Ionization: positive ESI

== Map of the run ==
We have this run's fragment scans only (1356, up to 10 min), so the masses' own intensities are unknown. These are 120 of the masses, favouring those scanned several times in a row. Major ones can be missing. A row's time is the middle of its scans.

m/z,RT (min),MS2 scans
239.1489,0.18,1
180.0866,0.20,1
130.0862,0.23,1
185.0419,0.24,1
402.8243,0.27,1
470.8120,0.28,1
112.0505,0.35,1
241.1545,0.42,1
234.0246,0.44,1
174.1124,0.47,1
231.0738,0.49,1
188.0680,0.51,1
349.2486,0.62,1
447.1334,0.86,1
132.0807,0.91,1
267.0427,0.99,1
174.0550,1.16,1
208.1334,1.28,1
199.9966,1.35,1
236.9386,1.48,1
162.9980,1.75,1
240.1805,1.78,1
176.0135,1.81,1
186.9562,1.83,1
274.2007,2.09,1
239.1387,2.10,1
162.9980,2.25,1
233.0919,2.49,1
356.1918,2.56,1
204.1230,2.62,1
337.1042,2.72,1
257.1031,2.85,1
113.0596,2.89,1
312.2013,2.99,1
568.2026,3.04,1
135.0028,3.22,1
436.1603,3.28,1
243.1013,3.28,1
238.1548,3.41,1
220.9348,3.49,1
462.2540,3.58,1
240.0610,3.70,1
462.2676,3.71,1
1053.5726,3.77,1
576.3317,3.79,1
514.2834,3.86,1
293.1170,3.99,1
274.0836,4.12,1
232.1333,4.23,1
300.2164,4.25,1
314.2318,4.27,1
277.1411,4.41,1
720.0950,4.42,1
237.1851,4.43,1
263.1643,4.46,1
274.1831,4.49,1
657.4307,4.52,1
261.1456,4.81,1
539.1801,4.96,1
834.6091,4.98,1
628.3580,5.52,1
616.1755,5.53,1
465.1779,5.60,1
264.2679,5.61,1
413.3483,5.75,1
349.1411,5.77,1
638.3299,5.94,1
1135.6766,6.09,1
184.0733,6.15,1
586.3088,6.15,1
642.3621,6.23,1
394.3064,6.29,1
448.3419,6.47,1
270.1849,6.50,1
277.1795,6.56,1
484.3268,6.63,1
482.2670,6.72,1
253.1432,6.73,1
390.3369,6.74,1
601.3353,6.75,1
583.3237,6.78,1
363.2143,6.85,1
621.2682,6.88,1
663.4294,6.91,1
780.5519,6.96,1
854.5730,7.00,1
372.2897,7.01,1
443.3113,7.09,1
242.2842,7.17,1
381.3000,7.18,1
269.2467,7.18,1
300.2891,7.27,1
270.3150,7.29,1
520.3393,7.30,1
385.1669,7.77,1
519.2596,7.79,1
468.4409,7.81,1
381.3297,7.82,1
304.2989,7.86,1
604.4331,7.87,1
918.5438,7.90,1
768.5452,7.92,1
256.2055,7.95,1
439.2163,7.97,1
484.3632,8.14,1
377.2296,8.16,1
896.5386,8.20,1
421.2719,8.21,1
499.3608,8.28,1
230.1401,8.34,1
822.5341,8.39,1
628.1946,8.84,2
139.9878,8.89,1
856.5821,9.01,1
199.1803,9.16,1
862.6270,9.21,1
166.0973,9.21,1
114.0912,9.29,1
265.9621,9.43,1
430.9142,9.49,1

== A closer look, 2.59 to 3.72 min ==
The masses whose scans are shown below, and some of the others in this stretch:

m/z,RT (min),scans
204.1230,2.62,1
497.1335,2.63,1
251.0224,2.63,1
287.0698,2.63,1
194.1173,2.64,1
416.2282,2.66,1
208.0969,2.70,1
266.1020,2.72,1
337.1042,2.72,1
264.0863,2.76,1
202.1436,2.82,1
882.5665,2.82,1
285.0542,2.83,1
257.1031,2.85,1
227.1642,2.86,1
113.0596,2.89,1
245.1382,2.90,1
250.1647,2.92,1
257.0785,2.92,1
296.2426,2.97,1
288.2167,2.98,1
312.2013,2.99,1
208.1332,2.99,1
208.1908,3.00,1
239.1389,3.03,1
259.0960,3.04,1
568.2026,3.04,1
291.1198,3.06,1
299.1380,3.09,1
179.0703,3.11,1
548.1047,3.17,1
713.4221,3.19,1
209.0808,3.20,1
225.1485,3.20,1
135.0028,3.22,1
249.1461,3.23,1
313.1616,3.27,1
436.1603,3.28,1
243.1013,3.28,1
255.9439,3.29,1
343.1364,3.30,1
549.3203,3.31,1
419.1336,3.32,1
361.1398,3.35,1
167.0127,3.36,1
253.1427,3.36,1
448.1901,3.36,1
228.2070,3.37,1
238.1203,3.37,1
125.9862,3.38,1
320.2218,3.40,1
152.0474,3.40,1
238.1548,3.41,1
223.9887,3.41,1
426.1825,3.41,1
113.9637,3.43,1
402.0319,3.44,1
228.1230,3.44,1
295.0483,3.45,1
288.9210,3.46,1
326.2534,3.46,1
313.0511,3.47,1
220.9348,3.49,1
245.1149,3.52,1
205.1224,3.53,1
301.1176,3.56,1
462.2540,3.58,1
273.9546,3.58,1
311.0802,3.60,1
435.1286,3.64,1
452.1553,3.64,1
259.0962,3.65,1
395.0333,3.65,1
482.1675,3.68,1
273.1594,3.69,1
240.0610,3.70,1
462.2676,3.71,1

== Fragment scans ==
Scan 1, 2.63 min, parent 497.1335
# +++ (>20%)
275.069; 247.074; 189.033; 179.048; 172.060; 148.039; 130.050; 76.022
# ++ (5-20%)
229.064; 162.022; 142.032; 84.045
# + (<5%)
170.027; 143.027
Ion C20H25N4O9S+, likely [M+H]+ of C20H24N4O9S; structure open. (p = 0.80). Class: Carboxylic acids and derivatives.
Annotated peaks:
- 172.060 = C7H10NO4+
- 170.027 = C7H8NO2S+
- 162.022 = C5H8NO3S+
- 148.039 = C8H6NO2+
- 143.027 = C5H7N2OS+
- 142.032 = C6H8NOS+
- 130.050 = C5H8NO3+
- 84.045 = C4H6NO+
- 76.022 = C2H6NS+

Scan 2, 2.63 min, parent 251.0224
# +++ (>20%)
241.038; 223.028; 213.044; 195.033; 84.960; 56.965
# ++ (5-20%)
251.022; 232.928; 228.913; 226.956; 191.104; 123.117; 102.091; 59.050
Likely calcium adduct ion: CaC10H11O5+. (p = 0.56)

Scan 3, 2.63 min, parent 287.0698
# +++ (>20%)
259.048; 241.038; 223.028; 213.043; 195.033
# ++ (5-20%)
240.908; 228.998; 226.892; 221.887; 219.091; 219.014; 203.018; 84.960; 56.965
Likely metal adduct ion. (p = 0.57)

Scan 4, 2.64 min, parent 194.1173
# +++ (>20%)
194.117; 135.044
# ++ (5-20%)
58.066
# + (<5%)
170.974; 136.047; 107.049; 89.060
[M]+ of C11H16NO2; best candidate, uncertain: (4-carboxyphenyl)methyl-trimethylazanium, C[N+](C)(C)Cc1ccc(C(=O)O)cc1. (p = 0.58).
Candidates for C11H16NO2 [M]+, with the chance of each:
- 58% (4-carboxyphenyl)methyl-trimethylazanium, C[N+](C)(C)Cc1ccc(C(=O)O)cc1
- 6% (3-carboxyphenyl)methyl-trimethylazanium, C[N+](C)(C)Cc1cccc(C(=O)O)c1
- 36% something else
Annotated peaks:
- 194.117 = C11H16NO2+ (precursor)
- 135.044 = C8H7O2+ (C3H9N lost)
- 107.049 = C7H7O+ (C4H9NO lost)
- 58.066 = C3H8N+ (C8H8O2 lost)

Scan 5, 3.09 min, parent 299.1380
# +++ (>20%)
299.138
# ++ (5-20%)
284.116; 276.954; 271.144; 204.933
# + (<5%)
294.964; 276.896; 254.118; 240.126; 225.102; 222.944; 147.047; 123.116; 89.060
Best ion formula, uncertain: C17H19N2O3+. Possibly formed in the source. (p = 0.82).
Annotated peaks:
- 299.138 = C17H19N2O3+ (precursor)
- 284.116 = C16H16N2O3+•
- 271.144 = C16H19N2O2+ (CO lost)
- 254.118 = C16H16NO2+ (CH3NO lost)
- 240.126 = C15H16N2O+•
- 225.102 = C14H13N2O+ (C3H6O2 lost)
- 123.116 = C9H15+ (C8H4N2O3 lost)

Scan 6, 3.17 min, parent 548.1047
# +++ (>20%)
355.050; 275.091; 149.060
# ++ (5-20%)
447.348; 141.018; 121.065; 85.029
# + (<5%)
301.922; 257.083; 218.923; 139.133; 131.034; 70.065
Ranked ion formulas (unconfirmed): C24H22NO14+, score 0.56; C16H28N3O14P2+, score 0.38. Top candidate: [M+NH4]+ of C24H18O14. Assuming C24H22NO14+: assigned ions: 355.050 C11H15O13+, 275.091 C15H15O5+, 149.060 C9H9O2+, 141.018 C6H5O4+, 131.034 C5H7O4+, 121.065 C8H9O+, 85.029 C4H5O2+. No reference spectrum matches.

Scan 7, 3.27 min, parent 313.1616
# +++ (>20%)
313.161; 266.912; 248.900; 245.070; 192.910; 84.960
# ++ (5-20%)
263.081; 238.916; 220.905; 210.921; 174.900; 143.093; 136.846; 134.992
Best ion formula, uncertain: C14H26NaO6+. Another ion of the same compound would help confirm this. Some main peaks are unassigned, so the spectrum may be mixed.

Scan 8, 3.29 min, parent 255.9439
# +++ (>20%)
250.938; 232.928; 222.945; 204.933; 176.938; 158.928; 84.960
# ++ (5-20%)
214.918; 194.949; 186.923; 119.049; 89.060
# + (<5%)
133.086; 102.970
Likely inorganic or metal-containing ion. (p = 0.80)

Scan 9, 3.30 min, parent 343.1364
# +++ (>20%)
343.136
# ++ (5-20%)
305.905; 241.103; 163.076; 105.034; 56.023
Best ion formula, uncertain: C19H20NO5+. The selected precursor is its M+1 isotope peak. (p = 0.54)

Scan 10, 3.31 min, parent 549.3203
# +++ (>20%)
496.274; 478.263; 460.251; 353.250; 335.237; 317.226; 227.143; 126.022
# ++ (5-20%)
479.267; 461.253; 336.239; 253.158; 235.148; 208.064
Best ion formula, uncertain: C26H49N2O8S+. Another ion of the same compound would help confirm this. (p = 0.88).
Annotated peaks:
- 496.274 = C26H42NO6S+ (2 H2O + NH3 lost)
- 478.263 = C26H40NO5S+
- 460.251 = C26H38NO4S+
- 353.250 = C21H37O2S+ (C5H12N2O6 lost)
- 317.226 = C16H33N2O2S+
- 227.143 = C16H19O+
- 208.064 = C7H14NO4S+
- 126.022 = C2H8NO3S+

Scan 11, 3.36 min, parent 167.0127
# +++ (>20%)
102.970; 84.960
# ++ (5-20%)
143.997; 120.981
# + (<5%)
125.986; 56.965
Likely inorganic or metal-containing ion. (p = 0.80)

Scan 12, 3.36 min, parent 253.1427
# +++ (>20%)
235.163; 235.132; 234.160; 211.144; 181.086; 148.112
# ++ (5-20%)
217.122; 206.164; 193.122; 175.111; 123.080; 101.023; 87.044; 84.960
Best ion formula, uncertain: C14H21O4+. This scan alone may not settle the call.

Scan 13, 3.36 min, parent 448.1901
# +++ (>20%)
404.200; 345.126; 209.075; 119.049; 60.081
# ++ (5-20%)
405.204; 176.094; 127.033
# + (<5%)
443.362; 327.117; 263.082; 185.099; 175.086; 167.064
Precursor loses CO2 to 404.200. Ranked ion formulas (unconfirmed): C22H30N3O5S+, score 0.72. Top candidate: [M+H]+ of C22H29N3O5S. Assuming C22H30N3O5S+: fragments: 404.200 C21H30N3O3S+, 345.126 C18H21N2O3S+, 327.117 C18H19N2O2S+, 209.075 C10H13N2OS+, 185.099 C10H17OS+, 175.086 C10H11N2O+, 167.064 C8H11N2S+, 127.033 C5H7N2S+, 119.049 C8H7O+, 60.081 C3H10N+. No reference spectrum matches.

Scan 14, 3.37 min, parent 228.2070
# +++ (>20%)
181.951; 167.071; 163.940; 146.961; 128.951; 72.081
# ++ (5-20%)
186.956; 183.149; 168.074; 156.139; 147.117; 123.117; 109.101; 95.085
Best ion formula, uncertain: C12H26N3O+. This scan alone may not settle the call.

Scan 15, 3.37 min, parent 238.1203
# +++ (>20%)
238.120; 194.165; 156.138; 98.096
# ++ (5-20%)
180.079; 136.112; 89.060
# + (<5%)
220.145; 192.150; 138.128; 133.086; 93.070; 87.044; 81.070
Fragments with one fitting formula: 156.138 C9H18NO+, 136.112 C9H14N+, 98.096 C6H12N+, 89.060 C4H9O2+. No confident formula. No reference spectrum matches.

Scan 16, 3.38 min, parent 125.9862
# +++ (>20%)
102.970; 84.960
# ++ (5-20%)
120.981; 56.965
Likely calcium adduct ion: CaC3H4NO2+. (p = 0.65)

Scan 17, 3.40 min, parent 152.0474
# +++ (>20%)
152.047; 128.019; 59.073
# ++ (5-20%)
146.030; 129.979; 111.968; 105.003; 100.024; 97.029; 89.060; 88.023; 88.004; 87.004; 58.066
Best ion formula, uncertain: C6H11KNO+. Another ion of the same compound would help confirm this.

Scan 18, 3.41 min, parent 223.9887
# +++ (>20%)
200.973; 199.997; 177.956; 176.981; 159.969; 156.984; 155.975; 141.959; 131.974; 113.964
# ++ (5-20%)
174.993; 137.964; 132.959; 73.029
Likely inorganic or metal-containing ion. (p = 0.80)

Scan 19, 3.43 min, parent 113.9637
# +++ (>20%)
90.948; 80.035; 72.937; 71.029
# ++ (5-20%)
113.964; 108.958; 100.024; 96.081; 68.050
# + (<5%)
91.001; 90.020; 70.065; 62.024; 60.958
Likely iron adduct ion: FeC2H4NO+. This scan alone may not settle the call. (p = 0.95)

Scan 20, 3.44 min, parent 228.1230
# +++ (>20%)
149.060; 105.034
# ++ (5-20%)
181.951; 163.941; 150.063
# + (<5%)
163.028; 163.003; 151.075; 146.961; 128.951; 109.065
Likely 2-(2-Hydroxyethoxy)ethyl benzoate, O=C(OCCOCCO)c1ccccc1 (C11H14O4, [M+NH4]+). (p = 0.76). Class: Benzene and substituted derivatives.
Candidates for C11H14O4 [M+NH4]+, with the chance of each:
- 76% 2-(2-Hydroxyethoxy)ethyl benzoate, O=C(OCCOCCO)c1ccccc1
- 24% something else
Annotated peaks:
- 151.075 = C9H11O2+ (C2H7NO2 lost)
- 149.060 = C9H9O2+
- 105.034 = C7H5O+ benzoyl

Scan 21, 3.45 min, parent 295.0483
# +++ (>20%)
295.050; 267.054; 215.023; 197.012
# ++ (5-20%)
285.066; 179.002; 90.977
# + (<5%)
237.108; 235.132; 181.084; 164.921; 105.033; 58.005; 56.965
Likely metal adduct ion. (p = 0.83)

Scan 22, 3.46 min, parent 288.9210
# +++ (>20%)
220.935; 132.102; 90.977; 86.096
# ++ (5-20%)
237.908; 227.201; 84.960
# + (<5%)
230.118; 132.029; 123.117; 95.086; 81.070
Likely inorganic or metal-containing ion. This scan alone may not settle the call. (p = 0.78)

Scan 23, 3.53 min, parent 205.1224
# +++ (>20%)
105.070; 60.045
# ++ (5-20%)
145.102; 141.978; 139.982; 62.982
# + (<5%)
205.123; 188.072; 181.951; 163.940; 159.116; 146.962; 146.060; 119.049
Best ion formula, uncertain: C13H17O2+. Possibly formed in the source. (p = 0.56).
Annotated peaks:
- 205.123 = C13H17O2+ (precursor)
- 159.116 = C12H15+ (CH2O2 lost)
- 145.102 = C11H13+ (C2H4O2 lost)
- 119.049 = C8H7O+ (C5H10O lost)
- 105.070 = C8H9+ (C5H8O2 lost)

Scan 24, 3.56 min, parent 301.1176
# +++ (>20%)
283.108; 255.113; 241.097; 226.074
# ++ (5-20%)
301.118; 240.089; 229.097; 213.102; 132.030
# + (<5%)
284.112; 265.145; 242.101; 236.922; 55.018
The ion is C16H17N2O4+. (p = 1.00).
Annotated peaks:
- 301.118 = C16H17N2O4+ (precursor)
- 283.108 = C16H15N2O3+ (H2O lost)
- 255.113 = C15H15N2O2+ (CH2O2 lost)
- 241.097 = C14H13N2O2+ (C2H4O2 lost)
- 240.089 = C14H12N2O2+•
- 229.097 = C13H13N2O2+ (C3H4O2 lost)
- 226.074 = C13H10N2O2+•
- 213.102 = C13H13N2O+ (C3H4O3 lost)
- 132.030 = C4H6NO4+ (C12H11N lost)

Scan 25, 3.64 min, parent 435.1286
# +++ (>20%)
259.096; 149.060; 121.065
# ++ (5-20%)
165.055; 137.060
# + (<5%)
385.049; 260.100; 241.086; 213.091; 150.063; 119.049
Ion C21H23O10+, likely [M+H]+ of C21H22O10; structure open. (p = 0.96).
Candidates for C21H22O10 [M+H]+, with the chance of each:
- 23% CC(C(=O)c1ccc(OC2OC(C(=O)O)C(O)C(O)C2O)cc1O)c1ccc(O)cc1
- 77% something else
Annotated peaks:
- 259.096 = C15H15O4+ (C6H8O6 lost)
- 241.086 = C15H13O3+ (C6H10O7 lost)
- 213.091 = C14H13O2+
- 165.055 = C9H9O3+
- 149.060 = C9H9O2+
- 137.060 = C8H9O2+
- 121.065 = C8H9O+

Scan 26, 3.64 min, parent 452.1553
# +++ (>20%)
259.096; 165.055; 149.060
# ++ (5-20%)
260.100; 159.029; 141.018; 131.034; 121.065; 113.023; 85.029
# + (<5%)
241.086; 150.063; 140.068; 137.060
Comes out with scan 25, and together they fit one molecule, C21H22O10, as [M+H]+ there and [M+NH4]+ here. That would make the ion C21H26NO10+.
Candidates for C21H22O10 [M+NH4]+, with the chance of each:
- 16% CC(C(=O)c1ccc(OC2OC(C(=O)O)C(O)C(O)C2O)cc1O)c1ccc(O)cc1
- 5% O=C(CCc1ccccc1O)c1cc(O)ccc1OC1OC(C(=O)O)C(O)C(O)C1O
- 4% O=C(CCc1ccccc1O)c1cc(OC2OC(C(=O)O)C(O)C(O)C2O)ccc1O
- 75% something else
Annotated peaks:
- 259.096 = C15H15O4+ (C6H11NO6 lost)
- 241.086 = C15H13O3+
- 165.055 = C9H9O3+
- 159.029 = C6H7O5+
- 149.060 = C9H9O2+
- 141.018 = C6H5O4+
- 137.060 = C8H9O2+
- 131.034 = C5H7O4+
- 121.065 = C8H9O+
- 113.023 = C5H5O3+
- 85.029 = C4H5O2+

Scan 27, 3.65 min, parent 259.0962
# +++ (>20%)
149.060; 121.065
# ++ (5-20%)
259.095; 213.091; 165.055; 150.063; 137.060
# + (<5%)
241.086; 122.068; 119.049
The ion is C15H15O4+. (p = 1.00). Class: Stilbenes.
Annotated peaks:
- 259.095 = C15H15O4+ (precursor)
- 213.091 = C14H13O2+ (CH2O2 lost)
- 165.055 = C9H9O3+ (C6H6O lost)
- 149.060 = C9H9O2+ (C6H6O2 lost)
- 137.060 = C8H9O2+ (C7H6O2 lost)
- 121.065 = C8H9O+ (C7H6O3 lost)
- 119.049 = C8H7O+ (C7H8O3 lost)

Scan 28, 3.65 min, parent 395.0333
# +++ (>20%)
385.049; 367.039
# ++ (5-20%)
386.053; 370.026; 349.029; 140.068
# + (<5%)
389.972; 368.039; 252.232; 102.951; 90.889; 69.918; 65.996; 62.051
Precursor loses CO to 367.039, CH2O2 to 349.029. No confident formula. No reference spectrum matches.

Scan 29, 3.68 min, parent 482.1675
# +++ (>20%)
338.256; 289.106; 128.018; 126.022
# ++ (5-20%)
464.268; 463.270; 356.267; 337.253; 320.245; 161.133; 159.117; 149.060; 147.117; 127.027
Best ion formula, uncertain: C22H28NO11+. This scan alone may not settle the call. Some main peaks are unassigned, so the spectrum may be mixed.

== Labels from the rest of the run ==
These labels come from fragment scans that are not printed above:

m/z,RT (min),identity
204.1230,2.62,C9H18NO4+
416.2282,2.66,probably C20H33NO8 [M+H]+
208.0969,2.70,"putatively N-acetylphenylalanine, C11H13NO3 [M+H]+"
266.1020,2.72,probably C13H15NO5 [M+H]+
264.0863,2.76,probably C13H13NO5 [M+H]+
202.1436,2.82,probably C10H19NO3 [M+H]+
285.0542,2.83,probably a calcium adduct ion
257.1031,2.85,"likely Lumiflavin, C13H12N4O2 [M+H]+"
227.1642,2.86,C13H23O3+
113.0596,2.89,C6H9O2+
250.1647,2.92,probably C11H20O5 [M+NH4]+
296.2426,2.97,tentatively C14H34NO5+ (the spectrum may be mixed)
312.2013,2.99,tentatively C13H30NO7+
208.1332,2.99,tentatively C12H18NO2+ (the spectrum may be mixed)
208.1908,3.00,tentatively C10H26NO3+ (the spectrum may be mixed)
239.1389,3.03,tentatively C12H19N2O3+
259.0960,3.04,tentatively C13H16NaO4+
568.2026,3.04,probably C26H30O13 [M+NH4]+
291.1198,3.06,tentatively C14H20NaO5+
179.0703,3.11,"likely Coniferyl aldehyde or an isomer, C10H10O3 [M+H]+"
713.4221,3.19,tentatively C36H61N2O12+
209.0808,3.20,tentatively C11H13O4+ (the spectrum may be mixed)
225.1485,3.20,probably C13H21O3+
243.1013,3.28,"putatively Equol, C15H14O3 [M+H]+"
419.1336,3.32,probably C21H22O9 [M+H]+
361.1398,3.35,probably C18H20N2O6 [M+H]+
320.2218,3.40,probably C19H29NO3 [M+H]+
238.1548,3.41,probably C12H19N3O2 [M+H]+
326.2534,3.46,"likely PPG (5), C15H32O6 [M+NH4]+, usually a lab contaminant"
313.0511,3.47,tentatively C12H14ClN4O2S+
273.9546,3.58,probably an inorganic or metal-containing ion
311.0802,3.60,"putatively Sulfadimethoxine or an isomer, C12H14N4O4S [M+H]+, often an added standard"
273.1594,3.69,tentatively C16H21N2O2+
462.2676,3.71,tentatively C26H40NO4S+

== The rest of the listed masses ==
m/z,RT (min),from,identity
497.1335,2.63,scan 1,probably C20H24N4O9S [M+H]+
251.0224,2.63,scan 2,probably a calcium adduct ion
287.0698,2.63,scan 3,probably a metal adduct ion
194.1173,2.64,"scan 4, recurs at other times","tentatively (4-carboxyphenyl)methyl-trimethylazanium, C11H16NO2 [M]+, usually a lab contaminant (perhaps background, or a peak's tail)"
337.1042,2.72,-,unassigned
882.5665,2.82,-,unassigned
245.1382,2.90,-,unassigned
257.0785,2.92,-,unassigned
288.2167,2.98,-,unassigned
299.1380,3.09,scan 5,tentatively C17H19N2O3+
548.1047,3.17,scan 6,unassigned
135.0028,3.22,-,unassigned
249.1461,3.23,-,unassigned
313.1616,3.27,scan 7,tentatively C14H26NaO6+ (the spectrum may be mixed)
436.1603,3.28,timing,probably [M+NH4]+ of the molecule that gives 419.1336 (C21H22O9)
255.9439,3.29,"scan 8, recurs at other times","probably an inorganic or metal-containing ion (perhaps background, or a peak's tail)"
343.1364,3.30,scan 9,perhaps an isotope peak of C19H20NO5+
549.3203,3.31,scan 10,tentatively C26H49N2O8S+
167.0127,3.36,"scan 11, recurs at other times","probably an inorganic or metal-containing ion (perhaps background, or a peak's tail)"
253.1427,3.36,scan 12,tentatively C14H21O4+
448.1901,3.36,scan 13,unassigned
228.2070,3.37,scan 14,tentatively C12H26N3O+
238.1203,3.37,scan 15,unassigned
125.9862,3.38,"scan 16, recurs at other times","probably a calcium adduct ion (perhaps background, or a peak's tail)"
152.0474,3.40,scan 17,tentatively C6H11KNO+
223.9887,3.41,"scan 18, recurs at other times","probably an inorganic or metal-containing ion (perhaps background, or a peak's tail)"
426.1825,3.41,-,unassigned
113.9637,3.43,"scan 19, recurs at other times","probably an iron adduct ion (perhaps background, or a peak's tail)"
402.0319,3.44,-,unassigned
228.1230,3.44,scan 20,"likely 2-(2-Hydroxyethoxy)ethyl benzoate, C11H14O4 [M+NH4]+, usually a lab contaminant"
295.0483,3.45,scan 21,probably a metal adduct ion
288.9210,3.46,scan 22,probably an inorganic or metal-containing ion
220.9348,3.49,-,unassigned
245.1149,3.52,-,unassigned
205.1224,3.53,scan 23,tentatively C13H17O2+
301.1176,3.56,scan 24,C16H17N2O4+
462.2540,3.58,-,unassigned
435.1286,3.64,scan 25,probably C21H22O10 [M+H]+
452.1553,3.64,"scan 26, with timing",probably [M+NH4]+ of the molecule that gives 435.1286 (C21H22O10)
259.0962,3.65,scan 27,C15H15O4+
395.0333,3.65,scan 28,unassigned
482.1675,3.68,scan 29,tentatively C22H28NO11+ (the spectrum may be mixed)
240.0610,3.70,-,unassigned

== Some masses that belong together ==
- At 3.32 min, 2 masses probably come from one molecule, C21H22O9: 419.1336 [M+H]+ and 436.1603 [M+NH4]+.
- At 3.64 min, 2 masses probably come from one molecule, C21H22O10: 435.1286 [M+H]+ and 452.1553 [M+NH4]+.